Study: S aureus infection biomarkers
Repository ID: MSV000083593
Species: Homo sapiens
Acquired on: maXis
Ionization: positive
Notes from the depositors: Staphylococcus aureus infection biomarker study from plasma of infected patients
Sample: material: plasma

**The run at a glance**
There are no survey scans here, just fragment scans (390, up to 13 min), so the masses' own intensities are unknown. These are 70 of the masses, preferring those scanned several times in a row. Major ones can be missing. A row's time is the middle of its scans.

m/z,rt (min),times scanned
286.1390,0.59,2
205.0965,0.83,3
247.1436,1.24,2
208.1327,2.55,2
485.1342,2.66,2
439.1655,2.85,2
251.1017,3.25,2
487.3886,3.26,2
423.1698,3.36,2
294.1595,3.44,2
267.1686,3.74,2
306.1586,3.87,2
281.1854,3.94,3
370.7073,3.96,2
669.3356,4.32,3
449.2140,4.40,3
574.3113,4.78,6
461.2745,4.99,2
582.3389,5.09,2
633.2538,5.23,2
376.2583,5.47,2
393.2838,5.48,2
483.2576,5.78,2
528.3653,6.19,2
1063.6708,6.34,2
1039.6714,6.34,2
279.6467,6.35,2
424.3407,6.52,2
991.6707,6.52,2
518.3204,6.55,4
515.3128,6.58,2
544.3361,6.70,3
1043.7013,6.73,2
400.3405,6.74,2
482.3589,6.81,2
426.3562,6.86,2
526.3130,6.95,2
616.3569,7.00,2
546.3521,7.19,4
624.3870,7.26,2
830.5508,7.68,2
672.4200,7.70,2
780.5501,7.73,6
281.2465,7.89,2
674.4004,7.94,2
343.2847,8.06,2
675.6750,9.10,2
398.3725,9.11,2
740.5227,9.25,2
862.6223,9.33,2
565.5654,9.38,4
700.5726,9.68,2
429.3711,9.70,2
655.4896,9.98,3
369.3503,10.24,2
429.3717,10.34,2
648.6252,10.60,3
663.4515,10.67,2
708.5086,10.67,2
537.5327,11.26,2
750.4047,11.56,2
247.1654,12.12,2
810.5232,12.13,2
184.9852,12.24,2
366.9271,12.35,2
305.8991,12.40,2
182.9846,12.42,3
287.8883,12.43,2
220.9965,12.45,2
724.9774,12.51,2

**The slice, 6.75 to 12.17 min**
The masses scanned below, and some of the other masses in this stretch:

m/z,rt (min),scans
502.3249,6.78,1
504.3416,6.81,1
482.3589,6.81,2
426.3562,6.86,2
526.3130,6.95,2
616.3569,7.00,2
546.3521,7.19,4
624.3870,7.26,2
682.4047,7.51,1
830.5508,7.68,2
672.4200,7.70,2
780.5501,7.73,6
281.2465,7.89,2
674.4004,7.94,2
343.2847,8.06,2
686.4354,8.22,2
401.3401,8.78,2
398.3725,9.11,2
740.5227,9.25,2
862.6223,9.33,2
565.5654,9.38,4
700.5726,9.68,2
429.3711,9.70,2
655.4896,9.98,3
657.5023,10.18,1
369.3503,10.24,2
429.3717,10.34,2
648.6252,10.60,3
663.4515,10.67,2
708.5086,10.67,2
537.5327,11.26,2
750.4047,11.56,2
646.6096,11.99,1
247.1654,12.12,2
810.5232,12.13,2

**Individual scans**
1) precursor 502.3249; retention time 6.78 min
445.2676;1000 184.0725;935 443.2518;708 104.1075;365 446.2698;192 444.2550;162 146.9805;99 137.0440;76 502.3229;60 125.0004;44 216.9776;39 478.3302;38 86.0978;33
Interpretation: Ion formula C24H50NNaO6P+; adduct and structure open. Confidence 0.96.
Assigned peaks: 104.1075 C5H14NO+; 146.9805 C2H5NaO4P+; 443.2518 C21H41NaO6P+ (loss of C3H9N); 445.2676 C21H43NaO6P+ (loss of C3H7N); 502.3229 precursor

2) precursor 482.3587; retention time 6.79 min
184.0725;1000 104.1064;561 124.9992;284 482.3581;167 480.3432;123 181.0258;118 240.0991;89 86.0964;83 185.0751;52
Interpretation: Level 3: C24H52NO6P | [M+H]+ | LPC O-16:0 or isomer. Branching and the place of the chain on the backbone are not determined. Compound class: ether lysophosphatidylcholine.
Assigned peaks: 86.0964 C5H12N+; 104.1064 C5H14NO+; 124.9992 C2H6O4P+; 482.3581 precursor

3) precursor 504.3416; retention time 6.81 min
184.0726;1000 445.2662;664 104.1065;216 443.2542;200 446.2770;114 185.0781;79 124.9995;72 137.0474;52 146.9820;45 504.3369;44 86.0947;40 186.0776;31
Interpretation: Appears at about the same time as scan 2, and together they fit one molecule, C24H52NO6P, as [M+H]+ there and [M+Na]+ here. The ion is then C24H52NNaO6P+.
Assigned peaks: 104.1065 C5H14NO+; 146.9820 C2H5NaO4P+; 445.2662 C21H43NaO6P+ (loss of C3H9N); 504.3369 precursor

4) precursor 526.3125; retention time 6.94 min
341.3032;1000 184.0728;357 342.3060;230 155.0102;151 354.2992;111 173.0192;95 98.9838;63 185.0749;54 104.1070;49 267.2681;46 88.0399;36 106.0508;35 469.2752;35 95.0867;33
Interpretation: A weak lead: LPS 18:0, C24H48NO9P, [M+H]+. Confidence 0.57.
Assigned peaks: 98.9838 H4O4P+; 104.1070 C5H14NO+; 155.0102 C3H8O5P+; 267.2681 C18H35O+; 341.3032 C21H41O3+; 354.2992 C21H40NO3+

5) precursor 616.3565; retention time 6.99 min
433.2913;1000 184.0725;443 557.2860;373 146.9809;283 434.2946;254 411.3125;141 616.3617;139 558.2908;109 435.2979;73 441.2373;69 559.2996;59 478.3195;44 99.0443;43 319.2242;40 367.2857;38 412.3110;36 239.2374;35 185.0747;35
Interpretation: [M+Na]+ of PC 21:1;O, C29H56NO9P. Confidence 0.93.
Assigned peaks: 99.0443 C5H7O2+; 146.9809 C2H5NaO4P+; 441.2373 C21H39NaO6P+; 559.2996 C26H49NaO9P+ (loss of C3H7N); 616.3617 precursor

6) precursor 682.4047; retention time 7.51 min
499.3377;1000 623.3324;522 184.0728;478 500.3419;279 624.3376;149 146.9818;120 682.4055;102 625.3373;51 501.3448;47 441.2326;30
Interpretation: A weak lead: PC 26:3;O, C34H62NO9P, [M+Na]+. Confidence 0.72.
Assigned peaks: 146.9818 C2H5NaO4P+; 623.3324 C31H53NaO9P+ (loss of C3H9N); 682.4055 precursor

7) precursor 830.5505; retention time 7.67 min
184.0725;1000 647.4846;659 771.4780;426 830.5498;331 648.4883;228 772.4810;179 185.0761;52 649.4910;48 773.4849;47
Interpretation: Best ion formula, uncertain: C42H82NNaO11P+. Confidence 0.81.
Assigned peaks: 771.4780 C39H73NaO11P+ (loss of C3H9N); 830.5498 precursor

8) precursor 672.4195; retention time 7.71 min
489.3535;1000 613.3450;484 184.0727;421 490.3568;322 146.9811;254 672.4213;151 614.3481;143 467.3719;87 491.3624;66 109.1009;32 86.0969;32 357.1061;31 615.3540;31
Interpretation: [M+Na]+ of PC 25:1;O, C33H64NO9P. Confidence 0.98.
Assigned peaks: 146.9811 C2H5NaO4P+; 467.3719 C28H51O5+; 613.3450 C30H55NaO9P+ (loss of C3H9N); 672.4213 precursor

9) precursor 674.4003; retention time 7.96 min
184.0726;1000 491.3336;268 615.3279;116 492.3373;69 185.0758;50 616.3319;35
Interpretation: Ion formula C32H62NNaO10P+; adduct and structure open. Confidence 0.94. Likely class: Glycerophospholipids.

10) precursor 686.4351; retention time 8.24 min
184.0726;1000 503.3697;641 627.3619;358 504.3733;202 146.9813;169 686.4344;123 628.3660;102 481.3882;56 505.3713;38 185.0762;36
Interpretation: Ion formula C34H66NNaO9P+; adduct and structure open. Confidence 0.97.
Assigned peaks: 146.9813 C2H5NaO4P+; 481.3882 C29H53O5+; 627.3619 C31H57NaO9P+ (loss of C3H9N); 686.4344 precursor

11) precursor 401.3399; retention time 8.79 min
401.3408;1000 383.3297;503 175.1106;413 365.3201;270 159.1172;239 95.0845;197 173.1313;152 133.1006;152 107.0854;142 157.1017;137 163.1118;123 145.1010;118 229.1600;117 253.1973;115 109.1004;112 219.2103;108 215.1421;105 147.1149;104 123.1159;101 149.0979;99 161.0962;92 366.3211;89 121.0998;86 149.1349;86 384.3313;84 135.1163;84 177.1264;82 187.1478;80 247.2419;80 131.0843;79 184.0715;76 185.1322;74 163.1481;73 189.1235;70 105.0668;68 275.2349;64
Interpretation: Likely formula C27H44O2 ([M+H]+, ion C27H45O2+). Confidence 0.95. Likely class: Steroids and steroid derivatives.
Assigned peaks: 95.0845 C7H11+; 107.0854 C8H11+; 109.1004 C8H13+; 121.0998 C9H13+; 123.1159 C9H15+; 131.0843 C10H11+; 133.1006 C10H13+; 135.1163 C10H15+; 145.1010 C11H13+; 161.0962 C11H13O+; 163.1118 C11H15O+; 163.1481 C12H19+; 173.1313 C13H17+; 175.1106 C12H15O+; 177.1264 C12H17O+; 185.1322 C14H17+; 187.1478 C14H19+; 215.1421 C15H19O+; 219.2103 C16H27+; 247.2419 C18H31+; 275.2349 C19H31O+; 365.3201 C27H41+ (loss of 2 H2O); 383.3297 C27H43O+ (loss of H2O); 401.3408 precursor

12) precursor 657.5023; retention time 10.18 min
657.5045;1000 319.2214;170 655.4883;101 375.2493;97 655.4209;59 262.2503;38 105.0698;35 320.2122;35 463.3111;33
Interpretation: Fragments with one fitting formula: 105.0698 C8H9+. Tentative formulas, best first: C36H69N2O8+, score 0.35.

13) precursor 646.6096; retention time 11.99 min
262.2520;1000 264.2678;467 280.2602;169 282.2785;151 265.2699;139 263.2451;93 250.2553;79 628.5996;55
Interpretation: ceramide; Cer 42:3;O2; C42H79NO3; [M+H]+.
Assigned peaks: 262.2520 C18H32N+; 264.2678 C18H34N+; 282.2785 C18H36NO+; 628.5996 C42H78NO2+ (loss of H2O)

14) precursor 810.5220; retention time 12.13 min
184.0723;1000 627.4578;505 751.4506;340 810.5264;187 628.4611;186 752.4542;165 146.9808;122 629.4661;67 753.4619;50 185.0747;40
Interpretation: Best ion formula, uncertain: C42H78NNaO10P+. Another ion of the same compound would help confirm this. Confidence 0.61.
Assigned peaks: 146.9808 C2H5NaO4P+; 751.4506 C39H69NaO10P+ (loss of C3H9N); 753.4619 C39H71NaO10P+ (loss of C3H7N); 810.5264 precursor

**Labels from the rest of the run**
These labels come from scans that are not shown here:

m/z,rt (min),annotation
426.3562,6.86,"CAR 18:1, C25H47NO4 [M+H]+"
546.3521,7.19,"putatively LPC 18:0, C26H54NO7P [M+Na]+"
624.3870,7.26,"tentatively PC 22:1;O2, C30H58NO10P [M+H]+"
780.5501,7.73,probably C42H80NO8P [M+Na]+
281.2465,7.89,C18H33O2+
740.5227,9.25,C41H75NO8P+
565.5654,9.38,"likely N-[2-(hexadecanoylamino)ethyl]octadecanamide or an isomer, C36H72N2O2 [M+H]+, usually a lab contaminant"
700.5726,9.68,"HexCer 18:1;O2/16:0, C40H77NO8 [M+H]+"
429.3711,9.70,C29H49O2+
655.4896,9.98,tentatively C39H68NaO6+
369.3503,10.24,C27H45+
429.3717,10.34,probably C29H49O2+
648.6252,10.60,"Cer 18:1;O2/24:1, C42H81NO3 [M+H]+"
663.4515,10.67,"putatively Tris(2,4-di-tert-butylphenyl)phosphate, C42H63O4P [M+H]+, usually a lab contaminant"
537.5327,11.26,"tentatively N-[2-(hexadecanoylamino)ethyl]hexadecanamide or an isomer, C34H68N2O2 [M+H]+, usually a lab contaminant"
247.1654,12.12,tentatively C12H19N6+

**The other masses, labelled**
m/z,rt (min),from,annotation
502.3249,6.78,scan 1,C24H50NNaO6P+
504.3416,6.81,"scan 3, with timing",probably [M+Na]+ of the molecule that gives 482.3589 (tentatively LPC O-16:0 or an isomer)
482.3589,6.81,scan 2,"tentatively LPC O-16:0 or an isomer, C24H52NO6P [M+H]+"
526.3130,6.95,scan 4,"tentatively LPS 18:0, C24H48NO9P [M+H]+"
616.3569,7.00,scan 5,"PC 21:1;O, C29H56NO9P [M+Na]+"
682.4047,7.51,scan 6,"tentatively PC 26:3;O, C34H62NO9P [M+Na]+"
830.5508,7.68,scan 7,tentatively C42H82NNaO11P+
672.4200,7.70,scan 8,"PC 25:1;O, C33H64NO9P [M+Na]+"
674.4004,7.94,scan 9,C32H62NNaO10P+
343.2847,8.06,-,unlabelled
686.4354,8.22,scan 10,C34H66NNaO9P+
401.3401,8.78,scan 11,probably C27H44O2 [M+H]+
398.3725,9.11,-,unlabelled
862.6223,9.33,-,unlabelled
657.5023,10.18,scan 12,unlabelled
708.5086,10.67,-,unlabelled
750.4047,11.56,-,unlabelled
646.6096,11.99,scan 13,"Cer 42:3;O2, C42H79NO3 [M+H]+"
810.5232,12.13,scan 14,tentatively C42H78NNaO10P+

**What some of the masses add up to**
- At 6.81 min, 2 masses probably come from one molecule, tentatively LPC O-16:0 or an isomer (C24H52NO6P): 482.3589 [M+H]+ and 504.3416 [M+Na]+.